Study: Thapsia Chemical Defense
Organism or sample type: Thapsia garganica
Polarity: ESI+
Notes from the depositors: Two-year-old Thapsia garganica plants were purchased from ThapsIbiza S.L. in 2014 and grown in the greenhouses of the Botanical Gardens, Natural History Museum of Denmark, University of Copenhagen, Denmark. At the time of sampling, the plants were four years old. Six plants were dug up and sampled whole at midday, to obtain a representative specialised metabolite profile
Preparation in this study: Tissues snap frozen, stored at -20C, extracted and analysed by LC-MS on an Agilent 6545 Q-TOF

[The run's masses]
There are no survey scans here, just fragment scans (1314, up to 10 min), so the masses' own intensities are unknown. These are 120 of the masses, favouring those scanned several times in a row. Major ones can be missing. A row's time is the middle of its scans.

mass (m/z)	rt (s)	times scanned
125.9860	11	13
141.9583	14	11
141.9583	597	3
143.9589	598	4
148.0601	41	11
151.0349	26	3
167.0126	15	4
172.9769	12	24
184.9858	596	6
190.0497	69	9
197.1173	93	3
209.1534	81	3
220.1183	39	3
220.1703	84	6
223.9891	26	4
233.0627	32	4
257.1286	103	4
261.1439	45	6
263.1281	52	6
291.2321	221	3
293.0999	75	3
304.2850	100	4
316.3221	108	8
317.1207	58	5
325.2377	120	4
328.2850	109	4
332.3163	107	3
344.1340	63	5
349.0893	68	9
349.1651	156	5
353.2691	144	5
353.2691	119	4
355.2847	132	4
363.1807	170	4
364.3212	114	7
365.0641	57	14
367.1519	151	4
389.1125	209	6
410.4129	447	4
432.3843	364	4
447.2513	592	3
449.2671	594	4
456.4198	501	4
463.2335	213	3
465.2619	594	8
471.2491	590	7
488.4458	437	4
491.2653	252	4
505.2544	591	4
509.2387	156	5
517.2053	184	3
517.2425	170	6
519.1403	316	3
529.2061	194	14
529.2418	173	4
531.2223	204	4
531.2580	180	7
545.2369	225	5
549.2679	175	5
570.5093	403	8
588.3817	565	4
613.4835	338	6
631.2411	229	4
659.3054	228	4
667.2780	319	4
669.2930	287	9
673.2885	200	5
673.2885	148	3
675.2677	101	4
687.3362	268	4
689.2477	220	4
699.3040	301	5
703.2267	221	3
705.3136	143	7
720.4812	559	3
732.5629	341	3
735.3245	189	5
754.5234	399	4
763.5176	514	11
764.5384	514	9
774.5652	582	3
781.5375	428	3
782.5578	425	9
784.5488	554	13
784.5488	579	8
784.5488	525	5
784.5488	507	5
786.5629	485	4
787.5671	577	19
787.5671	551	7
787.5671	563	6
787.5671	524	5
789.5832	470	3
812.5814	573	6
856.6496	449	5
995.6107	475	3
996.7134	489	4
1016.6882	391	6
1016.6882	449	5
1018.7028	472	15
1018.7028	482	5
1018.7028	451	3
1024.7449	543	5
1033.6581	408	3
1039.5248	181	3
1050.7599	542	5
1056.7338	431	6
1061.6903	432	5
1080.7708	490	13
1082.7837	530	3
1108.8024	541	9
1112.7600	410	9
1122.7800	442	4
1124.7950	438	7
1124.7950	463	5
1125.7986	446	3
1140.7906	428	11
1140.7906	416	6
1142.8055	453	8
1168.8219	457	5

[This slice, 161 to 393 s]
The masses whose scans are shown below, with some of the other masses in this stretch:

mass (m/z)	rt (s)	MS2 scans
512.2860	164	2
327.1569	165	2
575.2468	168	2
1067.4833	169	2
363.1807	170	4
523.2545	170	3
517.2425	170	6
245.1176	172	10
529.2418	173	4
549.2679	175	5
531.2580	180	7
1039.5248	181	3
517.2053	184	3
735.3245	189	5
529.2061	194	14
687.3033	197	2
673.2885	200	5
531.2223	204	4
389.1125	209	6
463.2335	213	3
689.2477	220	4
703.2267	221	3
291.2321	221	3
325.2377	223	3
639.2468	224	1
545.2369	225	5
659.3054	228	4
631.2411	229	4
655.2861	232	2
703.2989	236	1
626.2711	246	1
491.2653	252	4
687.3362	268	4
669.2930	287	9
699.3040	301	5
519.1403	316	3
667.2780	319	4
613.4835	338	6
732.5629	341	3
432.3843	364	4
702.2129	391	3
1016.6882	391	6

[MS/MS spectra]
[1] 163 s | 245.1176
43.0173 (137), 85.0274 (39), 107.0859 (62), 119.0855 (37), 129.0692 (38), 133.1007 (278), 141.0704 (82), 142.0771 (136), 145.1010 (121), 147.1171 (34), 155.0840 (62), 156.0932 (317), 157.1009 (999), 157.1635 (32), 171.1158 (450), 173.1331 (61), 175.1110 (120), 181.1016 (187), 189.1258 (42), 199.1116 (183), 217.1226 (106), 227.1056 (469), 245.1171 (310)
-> Composition C15H17O3+; not identified further. Estimated probability 1.00.
Peak formulas, by exact mass:
  m/z 43.0173 C2H3O+
  m/z 107.0859 C8H11+
  m/z 133.1007 C10H13+
  m/z 141.0704 C11H9+
  m/z 142.0771 C11H10+•
  m/z 145.1010 C11H13+
  m/z 155.0840 C12H11+ loss of C3H6O3
  m/z 156.0932 C12H12+•
  m/z 157.1009 C12H13+ loss of C3H4O3
  m/z 171.1158 C13H15+ loss of C2H2O3
  m/z 173.1331 C13H17+ loss of C2O3
  m/z 175.1110 C12H15O+ loss of C3H2O2
  m/z 181.1016 C14H13+ loss of CH2O2 + H2O
  m/z 189.1258 C13H17O+ loss of C2O2
  m/z 199.1116 C14H15O+ loss of CH2O2
  m/z 217.1226 C14H17O2+ loss of CO
  m/z 227.1056 C15H15O2+ loss of H2O
  m/z 245.1171 C15H17O3+ (precursor)

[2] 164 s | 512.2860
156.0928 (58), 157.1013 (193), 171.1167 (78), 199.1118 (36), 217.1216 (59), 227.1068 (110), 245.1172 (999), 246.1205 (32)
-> Ion C26H42NO9+, likely [M+NH4]+ of C26H38O9; structure open. Estimated probability 0.97. Likely class: Prenol lipids.
Peak formulas, by exact mass:
  m/z 157.1013 C12H13+
  m/z 171.1167 C13H15+
  m/z 217.1216 C14H17O2+
  m/z 227.1068 C15H15O2+
  m/z 245.1172 C15H17O3+

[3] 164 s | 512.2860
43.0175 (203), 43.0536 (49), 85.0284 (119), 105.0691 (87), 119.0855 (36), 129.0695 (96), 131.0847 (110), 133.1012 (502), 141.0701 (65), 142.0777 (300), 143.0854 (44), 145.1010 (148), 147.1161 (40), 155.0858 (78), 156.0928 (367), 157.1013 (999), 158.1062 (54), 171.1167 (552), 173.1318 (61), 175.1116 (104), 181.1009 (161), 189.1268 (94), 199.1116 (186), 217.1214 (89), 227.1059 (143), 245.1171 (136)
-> Ion C26H42NO9+, likely [M+NH4]+ of C26H38O9; structure open. Estimated probability 0.78.
Peak formulas, by exact mass:
  m/z 43.0175 C2H3O+
  m/z 43.0536 C3H7+
  m/z 85.0284 C4H5O2+
  m/z 105.0691 C8H9+
  m/z 129.0695 C10H9+
  m/z 131.0847 C10H11+
  m/z 133.1012 C10H13+
  m/z 141.0701 C11H9+
  m/z 142.0777 C11H10+•
  m/z 143.0854 C11H11+
  m/z 145.1010 C11H13+
  m/z 155.0858 C12H11+
  m/z 156.0928 C12H12+•
  m/z 157.1013 C12H13+
  m/z 171.1167 C13H15+
  m/z 173.1318 C13H17+
  m/z 175.1116 C12H15O+
  m/z 181.1009 C14H13+
  m/z 189.1268 C13H17O+
  m/z 199.1116 C14H15O+
  m/z 217.1214 C14H17O2+
  m/z 227.1059 C15H15O2+
  m/z 245.1171 C15H17O3+

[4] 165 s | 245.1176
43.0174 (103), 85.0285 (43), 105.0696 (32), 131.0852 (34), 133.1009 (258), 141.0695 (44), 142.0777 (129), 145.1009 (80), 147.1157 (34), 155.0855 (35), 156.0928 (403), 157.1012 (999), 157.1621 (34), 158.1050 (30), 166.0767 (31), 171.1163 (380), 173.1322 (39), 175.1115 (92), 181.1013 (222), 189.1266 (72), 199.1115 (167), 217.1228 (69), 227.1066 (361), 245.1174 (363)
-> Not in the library, but it fragments like 3-hydroxy-3,5a,9-trimethyl-3a,4,5,9b-tetrahydrobenzo[g][1]benzofuran-2,8-dione (CC1=C2C3OC(=O)C(C)(O)C3CCC2(C)C=CC1=O) offset by -18.0106 = -H2O. That gives C15H17O3+. The link is tentative.
Peak formulas, by exact mass:
  m/z 105.0696 C8H9+
  m/z 131.0852 C10H11+
  m/z 141.0695 C11H9+
  m/z 142.0777 C11H10+•
  m/z 145.1009 C11H13+
  m/z 147.1157 C11H15+ loss of C4H2O3
  m/z 155.0855 C12H11+ loss of C3H6O3
  m/z 156.0928 C12H12+•
  m/z 157.1012 C12H13+ loss of C3H4O3
  m/z 171.1163 C13H15+ loss of C2H2O3
  m/z 175.1115 C12H15O+ loss of C3H2O2
  m/z 181.1013 C14H13+ loss of CH2O2 + H2O
  m/z 189.1266 C13H17O+ loss of C2O2
  m/z 199.1115 C14H15O+ loss of CH2O2
  m/z 217.1228 C14H17O2+ loss of CO
  m/z 227.1066 C15H15O2+ loss of H2O
  m/z 245.1174 C15H17O3+ (precursor)

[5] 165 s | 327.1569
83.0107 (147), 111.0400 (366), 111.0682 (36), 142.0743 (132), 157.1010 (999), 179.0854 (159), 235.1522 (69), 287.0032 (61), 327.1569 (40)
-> Best ion formula, uncertain: C18H24NaO4+. Estimated probability 0.52.
Peak formulas, by exact mass:
  m/z 83.0107 C2H4NaO2+
  m/z 157.1010 C12H13+
  m/z 179.0854 C14H11+
  m/z 327.1569 C18H24NaO4+ (precursor)

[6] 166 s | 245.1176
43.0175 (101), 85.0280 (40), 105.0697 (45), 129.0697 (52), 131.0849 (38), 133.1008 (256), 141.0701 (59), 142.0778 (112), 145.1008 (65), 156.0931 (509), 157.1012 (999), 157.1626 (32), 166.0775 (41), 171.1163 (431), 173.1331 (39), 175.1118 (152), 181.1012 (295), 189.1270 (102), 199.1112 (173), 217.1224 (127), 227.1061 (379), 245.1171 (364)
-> Composition C15H17O3+; not identified further. Estimated probability 1.00.
Peak formulas, by exact mass:
  m/z 43.0175 C2H3O+
  m/z 85.0280 C4H5O2+
  m/z 105.0697 C8H9+
  m/z 129.0697 C10H9+
  m/z 133.1008 C10H13+
  m/z 141.0701 C11H9+
  m/z 142.0778 C11H10+•
  m/z 145.1008 C11H13+
  m/z 156.0931 C12H12+•
  m/z 157.1012 C12H13+ loss of C3H4O3
  m/z 171.1163 C13H15+ loss of C2H2O3
  m/z 175.1118 C12H15O+ loss of C3H2O2
  m/z 181.1012 C14H13+ loss of CH2O2 + H2O
  m/z 189.1270 C13H17O+ loss of C2O2
  m/z 199.1112 C14H15O+ loss of CH2O2
  m/z 217.1224 C14H17O2+ loss of CO
  m/z 227.1061 C15H15O2+ loss of H2O
  m/z 245.1171 C15H17O3+ (precursor)

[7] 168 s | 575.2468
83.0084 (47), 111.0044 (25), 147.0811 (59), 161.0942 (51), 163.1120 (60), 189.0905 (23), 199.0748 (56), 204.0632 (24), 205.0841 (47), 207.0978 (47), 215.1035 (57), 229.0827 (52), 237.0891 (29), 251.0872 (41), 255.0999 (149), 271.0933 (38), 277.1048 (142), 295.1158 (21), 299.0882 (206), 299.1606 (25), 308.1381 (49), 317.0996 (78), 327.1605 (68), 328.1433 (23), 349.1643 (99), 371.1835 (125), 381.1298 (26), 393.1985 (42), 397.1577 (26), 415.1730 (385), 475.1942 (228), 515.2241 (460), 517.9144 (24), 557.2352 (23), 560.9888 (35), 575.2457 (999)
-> Ion C28H40NaO11+, likely [M+Na]+ of C28H40O11; structure open. Estimated probability 0.94. Likely class: Carboxylic acids and derivatives.
Possible structures for C28H40O11 [M+Na]+ (probability):
  CC=C(C)C(=O)OC1C(C)=C2C(C1OC(=O)CCCCC)C(C)(OC(C)=O)CC(O)C1(O)C2OC(=O)C1(C)O, p=0.38
  not listed, p=0.62
Peak formulas, by exact mass:
  m/z 111.0044 C3H4NaO3+
  m/z 147.0811 C10H11O+
  m/z 161.0942 C9H14NaO+
  m/z 163.1120 C11H15O+
  m/z 189.0905 C12H13O2+
  m/z 199.0748 C13H11O2+
  m/z 207.0978 C10H16NaO3+
  m/z 215.1035 C12H16NaO2+
  m/z 229.0827 C12H14NaO3+
  m/z 251.0872 C11H16NaO5+
  m/z 271.0933 C14H16NaO4+
  m/z 299.0882 C15H16NaO5+
  m/z 299.1606 C17H24NaO3+
  m/z 327.1605 C20H23O4+
  m/z 349.1643 C19H25O6+
  m/z 381.1298 C20H22NaO6+
  m/z 515.2241 C26H36NaO9+ loss of C2H4O2
  m/z 557.2352 C28H38NaO10+ loss of H2O
  m/z 575.2457 C28H40NaO11+ (precursor)

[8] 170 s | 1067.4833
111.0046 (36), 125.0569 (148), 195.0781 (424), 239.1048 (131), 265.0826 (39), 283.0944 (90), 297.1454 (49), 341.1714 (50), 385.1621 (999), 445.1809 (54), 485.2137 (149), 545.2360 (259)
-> Ion C54H76NaO20+, likely [2M+Na]+ of C27H38O10; structure open. Another ion of the same compound would help confirm this. Estimated probability 0.92.
Peak formulas, by exact mass:
  m/z 125.0569 C5H10NaO2+
  m/z 195.0781 C12H12NaO+

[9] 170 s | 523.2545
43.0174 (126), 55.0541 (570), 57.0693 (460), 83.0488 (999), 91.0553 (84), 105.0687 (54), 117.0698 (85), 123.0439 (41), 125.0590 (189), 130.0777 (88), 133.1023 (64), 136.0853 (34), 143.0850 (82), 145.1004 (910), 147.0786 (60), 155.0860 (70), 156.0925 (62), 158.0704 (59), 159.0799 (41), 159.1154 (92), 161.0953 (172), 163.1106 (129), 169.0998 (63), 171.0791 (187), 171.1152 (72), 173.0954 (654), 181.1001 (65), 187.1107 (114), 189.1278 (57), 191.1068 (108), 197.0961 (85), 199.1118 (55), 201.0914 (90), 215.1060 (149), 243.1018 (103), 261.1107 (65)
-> Elutes with scan 8, and together they fit one molecule, C27H38O10, as [2M+Na]+ there and [M+H]+ here. So this ion is probably C27H39O10+.
Peak formulas, by exact mass:
  m/z 43.0174 C2H3O+
  m/z 55.0541 C4H7+
  m/z 57.0693 C4H9+
  m/z 83.0488 C5H7O+
  m/z 105.0687 C8H9+
  m/z 117.0698 C9H9+
  m/z 123.0439 C7H7O2+
  m/z 125.0590 C7H9O2+
  m/z 143.0850 C11H11+
  m/z 145.1004 C11H13+
  m/z 155.0860 C12H11+
  m/z 159.0799 C11H11O+
  m/z 159.1154 C12H15+
  m/z 161.0953 C11H13O+
  m/z 163.1106 C11H15O+
  m/z 169.0998 C13H13+
  m/z 171.0791 C12H11O+
  m/z 171.1152 C13H15+
  m/z 173.0954 C12H13O+
  m/z 181.1001 C14H13+
  m/z 187.1107 C13H15O+
  m/z 189.1278 C13H17O+
  m/z 191.1068 C12H15O2+
  m/z 197.0961 C14H13O+
  m/z 199.1118 C14H15O+
  m/z 201.0914 C13H13O2+
  m/z 215.1060 C14H15O2+
  m/z 243.1018 C15H15O3+
  m/z 261.1107 C15H17O4+

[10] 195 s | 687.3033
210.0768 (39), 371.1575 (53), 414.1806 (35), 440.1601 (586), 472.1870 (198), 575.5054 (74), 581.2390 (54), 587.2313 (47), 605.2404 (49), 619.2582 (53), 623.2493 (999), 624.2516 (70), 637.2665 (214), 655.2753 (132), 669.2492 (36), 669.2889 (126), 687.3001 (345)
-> Ion C37H43N4O9+, likely [M+H]+ of C37H42N4O9; structure open. Estimated probability 0.93. Likely class: Tetrapyrroles and derivatives.
Peak formulas, by exact mass:
  m/z 440.1601 C26H22N3O4+
  m/z 472.1870 C27H26N3O5+
  m/z 581.2390 C33H33N4O6+
  m/z 587.2313 C35H31N4O5+
  m/z 605.2404 C35H33N4O6+
  m/z 623.2493 C35H35N4O7+
  m/z 637.2665 C36H37N4O7+
  m/z 655.2753 C36H39N4O8+ loss of CH4O
  m/z 669.2889 C37H41N4O8+ loss of H2O
  m/z 687.3001 C37H43N4O9+ (precursor)

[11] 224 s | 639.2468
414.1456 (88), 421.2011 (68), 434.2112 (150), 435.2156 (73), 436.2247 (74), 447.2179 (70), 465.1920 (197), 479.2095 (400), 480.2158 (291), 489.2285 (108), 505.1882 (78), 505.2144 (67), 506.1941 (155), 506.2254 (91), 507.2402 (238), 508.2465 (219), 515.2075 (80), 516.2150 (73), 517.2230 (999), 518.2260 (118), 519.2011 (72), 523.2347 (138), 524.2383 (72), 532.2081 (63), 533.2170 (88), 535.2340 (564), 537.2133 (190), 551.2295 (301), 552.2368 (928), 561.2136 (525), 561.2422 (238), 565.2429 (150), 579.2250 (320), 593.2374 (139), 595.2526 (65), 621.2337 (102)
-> Ion C35H35N4O8+, likely [M+H]+ of C35H34N4O8; structure open. Estimated probability 0.92.
Peak formulas, by exact mass:
  m/z 434.2112 C30H28NO2+
  m/z 480.2158 C31H30NO4+
  m/z 505.1882 C30H25N4O4+
  m/z 505.2144 C32H29N2O4+
  m/z 507.2402 C31H31N4O3+
  m/z 508.2465 C33H34NO4+
  m/z 524.2383 C33H34NO5+
  m/z 537.2133 C31H29N4O5+
  m/z 551.2295 C32H31N4O5+ loss of C3H4O3
  m/z 552.2368 C34H34NO6+ loss of CHN3O2
  m/z 561.2136 C33H29N4O5+ loss of C2H6O3
  m/z 565.2429 C33H33N4O5+ loss of C2H2O3
  m/z 579.2250 C33H31N4O6+ loss of C2H4O2
  m/z 593.2374 C34H33N4O6+ loss of CH2O2
  m/z 595.2526 C34H35N4O6+ loss of CO2
  m/z 621.2337 C35H33N4O7+ loss of H2O

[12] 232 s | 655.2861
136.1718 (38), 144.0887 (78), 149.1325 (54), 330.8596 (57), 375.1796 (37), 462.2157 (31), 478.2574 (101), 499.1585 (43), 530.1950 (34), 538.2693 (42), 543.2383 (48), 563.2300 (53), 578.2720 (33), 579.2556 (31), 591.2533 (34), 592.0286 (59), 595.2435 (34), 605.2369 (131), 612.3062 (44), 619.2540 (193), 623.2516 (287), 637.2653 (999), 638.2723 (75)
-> C33H37FN10O2P+ fits the precursor's mass; [M+H]+ of C33H36FN10O2P. Structure not assigned.
Peak formulas, by exact mass:
  m/z 605.2369 C32H32N9O2P+•
  m/z 619.2540 C33H34N9O2P+•

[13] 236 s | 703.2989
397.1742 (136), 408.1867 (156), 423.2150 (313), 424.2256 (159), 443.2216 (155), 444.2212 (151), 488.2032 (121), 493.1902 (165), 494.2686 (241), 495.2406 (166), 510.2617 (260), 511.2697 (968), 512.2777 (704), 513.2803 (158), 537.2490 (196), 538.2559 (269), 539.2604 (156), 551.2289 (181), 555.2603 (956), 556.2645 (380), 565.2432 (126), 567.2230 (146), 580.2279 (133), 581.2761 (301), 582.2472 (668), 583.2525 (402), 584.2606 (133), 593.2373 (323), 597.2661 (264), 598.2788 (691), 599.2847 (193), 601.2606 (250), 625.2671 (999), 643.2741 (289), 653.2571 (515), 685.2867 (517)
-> Precursor loses H2O to 685.2867, C2H4O2 to 643.2741. Tentative formulas, best first: C36H47O14+, score 0.41. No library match.

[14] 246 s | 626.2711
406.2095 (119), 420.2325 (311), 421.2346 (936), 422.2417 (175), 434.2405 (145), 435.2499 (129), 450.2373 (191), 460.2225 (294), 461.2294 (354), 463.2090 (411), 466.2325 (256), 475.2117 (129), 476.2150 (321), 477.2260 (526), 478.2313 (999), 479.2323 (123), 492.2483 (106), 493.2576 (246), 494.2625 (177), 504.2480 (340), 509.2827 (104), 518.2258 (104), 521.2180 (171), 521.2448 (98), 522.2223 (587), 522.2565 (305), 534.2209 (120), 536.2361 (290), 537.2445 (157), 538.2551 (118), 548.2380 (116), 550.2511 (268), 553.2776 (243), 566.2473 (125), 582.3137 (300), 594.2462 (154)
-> Precursor loses CH4O to 594.2462, C2H4O2 to 566.2473, C6H8O6 to 450.2373. No formula scored well. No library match.

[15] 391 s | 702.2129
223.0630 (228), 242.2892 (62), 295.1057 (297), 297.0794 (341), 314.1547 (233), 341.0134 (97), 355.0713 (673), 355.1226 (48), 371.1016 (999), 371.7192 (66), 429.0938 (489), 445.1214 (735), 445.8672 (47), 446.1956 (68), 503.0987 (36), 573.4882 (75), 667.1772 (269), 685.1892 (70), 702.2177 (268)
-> Reads as siloxane background ion. Estimated probability 0.95.

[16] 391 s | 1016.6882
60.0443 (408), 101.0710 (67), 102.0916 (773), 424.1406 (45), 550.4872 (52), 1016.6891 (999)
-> Low-mass fragments fit 102.0916 C5H12NO+, 101.0710 C4H9N2O+, 60.0443 C2H6NO+. No formula scored well. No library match.

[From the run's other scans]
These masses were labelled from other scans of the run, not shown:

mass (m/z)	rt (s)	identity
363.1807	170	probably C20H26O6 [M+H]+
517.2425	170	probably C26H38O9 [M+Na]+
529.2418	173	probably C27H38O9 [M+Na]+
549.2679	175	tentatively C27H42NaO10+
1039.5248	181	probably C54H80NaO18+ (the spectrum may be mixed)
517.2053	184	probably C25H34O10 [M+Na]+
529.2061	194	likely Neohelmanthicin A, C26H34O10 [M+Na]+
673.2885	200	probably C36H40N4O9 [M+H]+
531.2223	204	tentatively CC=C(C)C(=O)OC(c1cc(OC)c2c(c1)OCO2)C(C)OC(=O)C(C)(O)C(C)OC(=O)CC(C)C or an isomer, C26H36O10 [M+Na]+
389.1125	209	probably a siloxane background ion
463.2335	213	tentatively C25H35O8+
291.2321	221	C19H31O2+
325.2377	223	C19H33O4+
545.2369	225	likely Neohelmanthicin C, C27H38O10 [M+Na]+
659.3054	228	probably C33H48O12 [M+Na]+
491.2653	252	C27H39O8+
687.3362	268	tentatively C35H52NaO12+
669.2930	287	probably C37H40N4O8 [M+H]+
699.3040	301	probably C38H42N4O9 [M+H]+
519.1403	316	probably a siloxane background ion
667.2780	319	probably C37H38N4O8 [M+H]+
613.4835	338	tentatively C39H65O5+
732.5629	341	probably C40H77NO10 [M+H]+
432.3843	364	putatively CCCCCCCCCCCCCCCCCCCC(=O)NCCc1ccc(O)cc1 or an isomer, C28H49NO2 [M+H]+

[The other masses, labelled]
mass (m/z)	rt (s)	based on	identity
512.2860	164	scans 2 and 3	probably C26H38O9 [M+NH4]+
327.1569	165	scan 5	tentatively C18H24NaO4+
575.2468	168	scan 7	probably C28H40O11 [M+Na]+
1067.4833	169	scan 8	probably C27H38O10 [2M+Na]+
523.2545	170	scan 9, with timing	probably [M+H]+ of the molecule that gives 1067.4833 (C27H38O10)
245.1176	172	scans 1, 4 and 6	C15H17O3+
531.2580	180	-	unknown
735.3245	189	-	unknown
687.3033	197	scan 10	probably C37H42N4O9 [M+H]+
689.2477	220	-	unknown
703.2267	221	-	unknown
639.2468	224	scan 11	probably C35H34N4O8 [M+H]+
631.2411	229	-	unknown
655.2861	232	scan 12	probably C33H36FN10O2P [M+H]+
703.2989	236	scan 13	unknown
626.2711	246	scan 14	unknown
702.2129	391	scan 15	probably a siloxane background ion
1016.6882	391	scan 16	unknown

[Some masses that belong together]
- At 169 s, 2 masses probably come from one molecule, C27H38O10: 1067.4833 [2M+Na]+ and 523.2545 [M+H]+.